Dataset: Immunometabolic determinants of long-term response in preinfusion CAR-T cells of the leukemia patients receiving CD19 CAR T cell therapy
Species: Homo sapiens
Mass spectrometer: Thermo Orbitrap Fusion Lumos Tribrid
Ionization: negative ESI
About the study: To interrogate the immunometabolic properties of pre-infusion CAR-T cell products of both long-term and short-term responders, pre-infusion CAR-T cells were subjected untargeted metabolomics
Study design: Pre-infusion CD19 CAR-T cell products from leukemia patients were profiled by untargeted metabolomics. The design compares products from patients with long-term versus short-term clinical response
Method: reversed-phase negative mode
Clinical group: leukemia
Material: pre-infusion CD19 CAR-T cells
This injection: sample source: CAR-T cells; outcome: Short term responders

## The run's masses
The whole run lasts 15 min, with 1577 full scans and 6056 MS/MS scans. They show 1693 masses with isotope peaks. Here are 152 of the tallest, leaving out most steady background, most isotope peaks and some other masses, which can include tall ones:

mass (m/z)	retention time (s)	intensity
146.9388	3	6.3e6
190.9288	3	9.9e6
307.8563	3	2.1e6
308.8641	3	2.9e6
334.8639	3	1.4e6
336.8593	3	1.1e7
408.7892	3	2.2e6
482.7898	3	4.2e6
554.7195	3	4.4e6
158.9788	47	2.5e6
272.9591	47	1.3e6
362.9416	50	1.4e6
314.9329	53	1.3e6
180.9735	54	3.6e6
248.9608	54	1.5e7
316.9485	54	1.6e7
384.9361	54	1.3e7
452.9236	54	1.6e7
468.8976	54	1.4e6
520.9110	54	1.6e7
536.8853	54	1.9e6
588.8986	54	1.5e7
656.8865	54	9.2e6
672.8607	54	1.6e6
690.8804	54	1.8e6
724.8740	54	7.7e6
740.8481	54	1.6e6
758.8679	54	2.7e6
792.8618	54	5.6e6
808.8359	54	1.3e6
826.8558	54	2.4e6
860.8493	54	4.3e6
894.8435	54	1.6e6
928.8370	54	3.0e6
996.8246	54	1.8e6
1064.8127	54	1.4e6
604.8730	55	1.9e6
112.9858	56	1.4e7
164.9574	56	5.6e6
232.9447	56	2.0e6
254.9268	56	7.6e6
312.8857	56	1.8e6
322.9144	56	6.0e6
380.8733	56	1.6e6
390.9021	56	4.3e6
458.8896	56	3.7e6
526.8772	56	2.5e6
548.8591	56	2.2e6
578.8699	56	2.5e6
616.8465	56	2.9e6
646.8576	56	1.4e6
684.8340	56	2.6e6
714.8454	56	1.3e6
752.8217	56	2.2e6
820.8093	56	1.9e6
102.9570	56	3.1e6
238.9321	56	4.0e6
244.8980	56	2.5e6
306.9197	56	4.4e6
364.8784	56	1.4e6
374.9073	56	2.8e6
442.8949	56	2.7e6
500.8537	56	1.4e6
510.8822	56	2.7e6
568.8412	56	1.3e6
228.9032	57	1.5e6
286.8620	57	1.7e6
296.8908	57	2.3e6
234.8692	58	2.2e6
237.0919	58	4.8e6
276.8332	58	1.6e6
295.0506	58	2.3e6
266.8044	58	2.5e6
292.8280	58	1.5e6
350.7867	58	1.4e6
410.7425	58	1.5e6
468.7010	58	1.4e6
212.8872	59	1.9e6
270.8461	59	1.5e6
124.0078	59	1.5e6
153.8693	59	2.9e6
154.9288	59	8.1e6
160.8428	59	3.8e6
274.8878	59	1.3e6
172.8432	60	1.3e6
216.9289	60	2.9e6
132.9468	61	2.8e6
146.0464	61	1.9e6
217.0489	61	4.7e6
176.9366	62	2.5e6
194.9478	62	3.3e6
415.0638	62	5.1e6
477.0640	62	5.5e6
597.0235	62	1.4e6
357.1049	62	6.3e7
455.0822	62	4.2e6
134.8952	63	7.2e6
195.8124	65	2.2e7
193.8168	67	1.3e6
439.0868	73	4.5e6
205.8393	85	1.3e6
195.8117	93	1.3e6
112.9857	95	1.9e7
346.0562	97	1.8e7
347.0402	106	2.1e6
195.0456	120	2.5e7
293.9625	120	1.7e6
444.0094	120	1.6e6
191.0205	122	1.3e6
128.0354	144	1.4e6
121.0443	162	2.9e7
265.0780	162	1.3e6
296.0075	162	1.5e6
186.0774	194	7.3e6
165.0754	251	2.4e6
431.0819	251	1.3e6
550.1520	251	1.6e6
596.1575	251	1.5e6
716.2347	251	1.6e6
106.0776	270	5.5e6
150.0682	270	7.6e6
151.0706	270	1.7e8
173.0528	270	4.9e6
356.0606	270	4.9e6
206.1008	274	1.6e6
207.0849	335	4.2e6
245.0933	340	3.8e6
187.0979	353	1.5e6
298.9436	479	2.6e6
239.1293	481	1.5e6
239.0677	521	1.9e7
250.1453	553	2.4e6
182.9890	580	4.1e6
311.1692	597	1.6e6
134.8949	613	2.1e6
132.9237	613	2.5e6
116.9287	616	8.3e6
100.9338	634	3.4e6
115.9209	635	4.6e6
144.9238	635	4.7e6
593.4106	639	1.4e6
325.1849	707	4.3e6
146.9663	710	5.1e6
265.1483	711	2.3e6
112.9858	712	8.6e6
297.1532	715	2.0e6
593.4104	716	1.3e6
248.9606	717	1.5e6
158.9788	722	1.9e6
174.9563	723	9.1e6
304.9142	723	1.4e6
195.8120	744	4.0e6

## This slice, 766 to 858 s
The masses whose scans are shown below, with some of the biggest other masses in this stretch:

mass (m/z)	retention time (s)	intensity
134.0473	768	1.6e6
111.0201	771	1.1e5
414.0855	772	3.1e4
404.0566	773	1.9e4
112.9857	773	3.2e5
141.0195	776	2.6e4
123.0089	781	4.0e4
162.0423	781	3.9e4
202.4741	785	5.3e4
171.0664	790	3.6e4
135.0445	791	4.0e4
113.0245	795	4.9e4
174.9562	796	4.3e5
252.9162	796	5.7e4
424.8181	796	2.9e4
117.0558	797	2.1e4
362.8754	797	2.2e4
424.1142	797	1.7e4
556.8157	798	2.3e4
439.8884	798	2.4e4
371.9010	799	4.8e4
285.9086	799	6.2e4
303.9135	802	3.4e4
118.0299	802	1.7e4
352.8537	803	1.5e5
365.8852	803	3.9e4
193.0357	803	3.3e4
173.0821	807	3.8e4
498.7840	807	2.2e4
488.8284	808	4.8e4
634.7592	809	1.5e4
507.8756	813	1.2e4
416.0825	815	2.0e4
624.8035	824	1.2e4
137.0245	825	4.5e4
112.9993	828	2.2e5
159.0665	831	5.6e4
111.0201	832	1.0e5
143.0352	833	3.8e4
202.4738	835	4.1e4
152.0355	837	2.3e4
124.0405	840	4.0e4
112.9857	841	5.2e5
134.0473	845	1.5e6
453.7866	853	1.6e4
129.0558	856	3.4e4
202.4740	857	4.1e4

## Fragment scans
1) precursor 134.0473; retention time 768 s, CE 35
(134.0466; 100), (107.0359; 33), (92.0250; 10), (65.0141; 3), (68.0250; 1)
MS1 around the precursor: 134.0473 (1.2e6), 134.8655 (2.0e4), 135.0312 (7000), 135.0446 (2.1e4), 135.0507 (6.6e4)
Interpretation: C5H5N5, seen as [M-H]-; assigned to Adenine, Nc1nc[nH]c2ncnc1-2. Confidence 0.95.
Ranked candidates for C5H5N5 [M-H]-:
- Adenine, Nc1nc[nH]c2ncnc1-2 (0.95)
- something else (0.05)

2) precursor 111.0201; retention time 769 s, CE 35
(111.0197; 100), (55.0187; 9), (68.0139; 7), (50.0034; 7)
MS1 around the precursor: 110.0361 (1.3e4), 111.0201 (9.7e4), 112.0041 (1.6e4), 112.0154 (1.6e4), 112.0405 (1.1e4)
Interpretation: C4H3N2O2-; most likely C4H4N2O2 as [M-H]-. No structure assigned. Confidence 0.90.
Ranked candidates for C4H4N2O2 [M-H]-:
- 6-hydroxy-4H-pyridazin-3-one, O=C1CC=C(O)N=N1 (0.33)
- Cellocidin, NC(=O)C#CC(N)=O (0.05)
- O=C1C=CC(=NO)N1 (0.05)
- something else (0.57)

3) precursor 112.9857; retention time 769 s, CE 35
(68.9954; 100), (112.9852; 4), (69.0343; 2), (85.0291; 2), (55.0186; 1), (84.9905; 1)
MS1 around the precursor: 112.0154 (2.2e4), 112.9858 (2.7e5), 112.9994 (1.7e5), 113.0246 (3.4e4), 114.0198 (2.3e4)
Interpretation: C2F3O2-; most likely C2HF3O2 as [M-H]-. No structure assigned. Confidence 0.97.
Ranked candidates for C2HF3O2 [M-H]-:
- Trifluoroacetic acid, O=C(O)C(F)(F)F (0.53)
- something else (0.47)

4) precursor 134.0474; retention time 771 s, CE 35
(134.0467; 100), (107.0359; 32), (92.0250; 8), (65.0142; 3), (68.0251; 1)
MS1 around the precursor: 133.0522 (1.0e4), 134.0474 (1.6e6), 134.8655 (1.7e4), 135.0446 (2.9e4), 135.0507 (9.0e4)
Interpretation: C5H5N5, seen as [M-H]-; assigned to Adenine, Nc1nc[nH]c2ncnc1-2. Confidence 0.95.
Ranked candidates for C5H5N5 [M-H]-:
- Adenine, Nc1nc[nH]c2ncnc1-2 (0.95)
- something else (0.05)

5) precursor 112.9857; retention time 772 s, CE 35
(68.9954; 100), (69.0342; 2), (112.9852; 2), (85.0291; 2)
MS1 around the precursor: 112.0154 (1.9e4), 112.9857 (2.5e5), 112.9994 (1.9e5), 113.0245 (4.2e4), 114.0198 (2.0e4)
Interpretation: C2F3O2-; most likely C2HF3O2 as [M-H]-. No structure assigned. Confidence 0.97.
Ranked candidates for C2HF3O2 [M-H]-:
- Trifluoroacetic acid, O=C(O)C(F)(F)F (0.53)
- something else (0.47)

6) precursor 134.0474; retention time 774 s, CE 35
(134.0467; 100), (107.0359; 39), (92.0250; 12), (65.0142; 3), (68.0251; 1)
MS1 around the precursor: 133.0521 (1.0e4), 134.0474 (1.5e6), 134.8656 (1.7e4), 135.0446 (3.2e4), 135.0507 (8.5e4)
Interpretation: C5H5N5, seen as [M-H]-; assigned to Adenine, Nc1nc[nH]c2ncnc1-2. Confidence 0.95.
Ranked candidates for C5H5N5 [M-H]-:
- Adenine, Nc1nc[nH]c2ncnc1-2 (0.95)
- something else (0.05)

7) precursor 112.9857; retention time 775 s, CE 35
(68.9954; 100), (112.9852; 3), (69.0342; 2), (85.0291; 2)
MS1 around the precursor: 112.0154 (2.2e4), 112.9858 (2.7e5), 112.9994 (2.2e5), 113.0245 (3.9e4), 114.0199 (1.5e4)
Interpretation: C2F3O2-; most likely C2HF3O2 as [M-H]-. No structure assigned. Confidence 0.97.
Ranked candidates for C2HF3O2 [M-H]-:
- Trifluoroacetic acid, O=C(O)C(F)(F)F (0.53)
- something else (0.47)

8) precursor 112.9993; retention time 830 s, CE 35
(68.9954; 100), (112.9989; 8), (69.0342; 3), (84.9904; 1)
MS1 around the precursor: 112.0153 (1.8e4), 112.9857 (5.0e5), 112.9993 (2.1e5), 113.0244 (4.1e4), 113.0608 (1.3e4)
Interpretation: Best ion formula, uncertain: C3HN2O3-. This scan alone may not settle the call. Some main peaks are unassigned, so the spectrum may be mixed. The spectrum may be mixed.

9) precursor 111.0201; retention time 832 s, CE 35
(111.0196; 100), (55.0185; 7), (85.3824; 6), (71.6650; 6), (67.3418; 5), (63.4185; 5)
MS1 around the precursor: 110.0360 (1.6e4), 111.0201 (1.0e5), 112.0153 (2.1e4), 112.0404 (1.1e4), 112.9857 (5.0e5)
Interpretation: The ion is C4H3N2O2-. This scan alone may not settle the call.

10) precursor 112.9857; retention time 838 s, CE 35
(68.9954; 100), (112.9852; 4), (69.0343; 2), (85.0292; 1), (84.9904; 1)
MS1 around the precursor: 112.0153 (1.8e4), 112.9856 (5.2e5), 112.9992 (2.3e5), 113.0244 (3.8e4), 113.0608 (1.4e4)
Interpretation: C2F3O2-; most likely C2HF3O2 as [M-H]-. No structure assigned. Confidence 0.97. Class: Carboxylic acids and derivatives.
Ranked candidates for C2HF3O2 [M-H]-:
- Trifluoroacetic acid, O=C(O)C(F)(F)F (0.53)
- something else (0.47)

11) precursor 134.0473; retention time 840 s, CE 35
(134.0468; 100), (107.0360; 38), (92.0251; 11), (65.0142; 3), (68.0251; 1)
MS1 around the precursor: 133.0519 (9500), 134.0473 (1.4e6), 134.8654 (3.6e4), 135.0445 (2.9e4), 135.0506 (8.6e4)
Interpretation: C5H5N5, seen as [M-H]-; assigned to Adenine, Nc1nc[nH]c2ncnc1-2. Confidence 0.95.
Ranked candidates for C5H5N5 [M-H]-:
- Adenine, Nc1nc[nH]c2ncnc1-2 (0.95)
- something else (0.05)

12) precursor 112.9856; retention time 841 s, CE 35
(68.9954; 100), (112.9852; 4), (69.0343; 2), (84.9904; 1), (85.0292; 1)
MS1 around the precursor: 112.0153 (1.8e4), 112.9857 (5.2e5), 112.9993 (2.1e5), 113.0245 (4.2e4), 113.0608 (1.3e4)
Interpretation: C2F3O2-; most likely C2HF3O2 as [M-H]-. No structure assigned. Confidence 0.97.
Ranked candidates for C2HF3O2 [M-H]-:
- Trifluoroacetic acid, O=C(O)C(F)(F)F (0.53)
- something else (0.47)

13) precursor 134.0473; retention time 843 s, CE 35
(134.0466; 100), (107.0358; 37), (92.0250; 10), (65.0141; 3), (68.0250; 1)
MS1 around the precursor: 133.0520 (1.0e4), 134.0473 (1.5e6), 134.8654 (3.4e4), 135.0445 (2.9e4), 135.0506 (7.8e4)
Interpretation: C5H5N5, seen as [M-H]-; assigned to Adenine, Nc1nc[nH]c2ncnc1-2. Confidence 0.95.
Ranked candidates for C5H5N5 [M-H]-:
- Adenine, Nc1nc[nH]c2ncnc1-2 (0.95)
- something else (0.05)

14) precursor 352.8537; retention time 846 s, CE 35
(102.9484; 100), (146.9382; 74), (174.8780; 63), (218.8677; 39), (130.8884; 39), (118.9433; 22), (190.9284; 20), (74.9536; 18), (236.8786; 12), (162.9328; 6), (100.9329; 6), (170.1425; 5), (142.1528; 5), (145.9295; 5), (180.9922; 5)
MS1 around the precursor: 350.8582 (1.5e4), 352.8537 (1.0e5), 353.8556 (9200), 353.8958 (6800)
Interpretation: Likely inorganic or metal-containing ion. Confidence 0.80.

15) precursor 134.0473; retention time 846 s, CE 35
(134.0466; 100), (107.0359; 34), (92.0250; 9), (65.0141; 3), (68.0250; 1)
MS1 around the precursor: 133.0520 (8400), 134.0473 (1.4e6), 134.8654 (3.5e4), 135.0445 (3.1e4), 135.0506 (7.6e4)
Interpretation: C5H5N5, seen as [M-H]-; assigned to Adenine, Nc1nc[nH]c2ncnc1-2. Confidence 0.95.
Ranked candidates for C5H5N5 [M-H]-:
- Adenine, Nc1nc[nH]c2ncnc1-2 (0.95)
- something else (0.05)

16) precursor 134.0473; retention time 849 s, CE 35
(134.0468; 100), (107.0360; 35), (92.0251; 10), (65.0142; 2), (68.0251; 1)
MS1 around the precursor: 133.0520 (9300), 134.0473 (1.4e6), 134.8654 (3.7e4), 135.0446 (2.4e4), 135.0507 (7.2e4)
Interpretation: C5H5N5, seen as [M-H]-; assigned to Adenine, Nc1nc[nH]c2ncnc1-2. Confidence 0.95.
Ranked candidates for C5H5N5 [M-H]-:
- Adenine, Nc1nc[nH]c2ncnc1-2 (0.95)
- something else (0.05)

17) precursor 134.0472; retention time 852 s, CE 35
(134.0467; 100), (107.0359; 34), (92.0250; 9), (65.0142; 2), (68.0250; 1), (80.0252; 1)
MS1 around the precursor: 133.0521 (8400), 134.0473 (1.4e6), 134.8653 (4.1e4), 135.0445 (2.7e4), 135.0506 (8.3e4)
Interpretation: C5H5N5, seen as [M-H]-. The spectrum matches Adenine, Nc1ncnc2[nH]cnc12 (MSI level 2). Isomers are not excluded.

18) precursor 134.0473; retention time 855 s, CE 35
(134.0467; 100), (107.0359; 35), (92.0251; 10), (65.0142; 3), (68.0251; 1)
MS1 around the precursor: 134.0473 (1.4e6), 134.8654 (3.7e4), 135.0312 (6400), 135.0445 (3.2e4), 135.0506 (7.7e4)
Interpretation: C5H5N5, seen as [M-H]-; assigned to Adenine, Nc1nc[nH]c2ncnc1-2. Confidence 0.95.
Ranked candidates for C5H5N5 [M-H]-:
- Adenine, Nc1nc[nH]c2ncnc1-2 (0.95)
- something else (0.05)

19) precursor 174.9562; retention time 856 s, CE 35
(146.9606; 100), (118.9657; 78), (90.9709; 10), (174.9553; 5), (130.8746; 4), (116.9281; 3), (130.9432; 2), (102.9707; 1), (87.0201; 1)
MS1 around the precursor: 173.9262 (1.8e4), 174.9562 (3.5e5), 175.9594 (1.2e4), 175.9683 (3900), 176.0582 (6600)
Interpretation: Reads as calcium adduct ion (CaC3H3O6-). Confidence 0.89.

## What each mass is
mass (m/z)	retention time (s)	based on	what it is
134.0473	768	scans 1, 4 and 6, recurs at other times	Adenine, C5H5N5 [M-H]- (perhaps background, or a peak's tail)
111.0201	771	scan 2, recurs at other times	probably C4H4N2O2 [M-H]- (perhaps background, or a peak's tail)
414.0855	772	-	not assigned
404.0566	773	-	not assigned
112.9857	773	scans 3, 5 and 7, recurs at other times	probably C2HF3O2 [M-H]- (perhaps background, or a peak's tail)
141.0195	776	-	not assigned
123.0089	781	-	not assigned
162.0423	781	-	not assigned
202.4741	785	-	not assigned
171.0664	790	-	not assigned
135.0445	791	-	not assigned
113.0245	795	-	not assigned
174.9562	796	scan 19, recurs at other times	probably a calcium adduct ion (perhaps background, or a peak's tail)
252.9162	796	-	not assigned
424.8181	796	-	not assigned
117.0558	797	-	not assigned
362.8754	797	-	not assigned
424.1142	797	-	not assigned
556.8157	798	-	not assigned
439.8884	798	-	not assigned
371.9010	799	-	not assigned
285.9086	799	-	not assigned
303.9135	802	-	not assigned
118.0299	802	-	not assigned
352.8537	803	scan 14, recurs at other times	probably an inorganic or metal-containing ion (perhaps background, or a peak's tail)
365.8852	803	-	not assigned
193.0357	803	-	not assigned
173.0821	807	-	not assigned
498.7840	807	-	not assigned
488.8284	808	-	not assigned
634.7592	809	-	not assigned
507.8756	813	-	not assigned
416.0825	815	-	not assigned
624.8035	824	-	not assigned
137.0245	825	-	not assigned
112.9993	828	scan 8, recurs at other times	tentatively C3HN2O3- (the spectrum may be mixed) (perhaps background, or a peak's tail)
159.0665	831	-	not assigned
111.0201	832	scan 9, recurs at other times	probably C4H3N2O2- (perhaps background, or a peak's tail)
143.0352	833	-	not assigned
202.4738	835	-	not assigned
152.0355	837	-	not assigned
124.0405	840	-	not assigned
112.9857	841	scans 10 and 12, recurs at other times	probably C2HF3O2 [M-H]- (perhaps background, or a peak's tail)
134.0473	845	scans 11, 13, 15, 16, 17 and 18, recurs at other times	Adenine, C5H5N5 [M-H]- (perhaps background, or a peak's tail)
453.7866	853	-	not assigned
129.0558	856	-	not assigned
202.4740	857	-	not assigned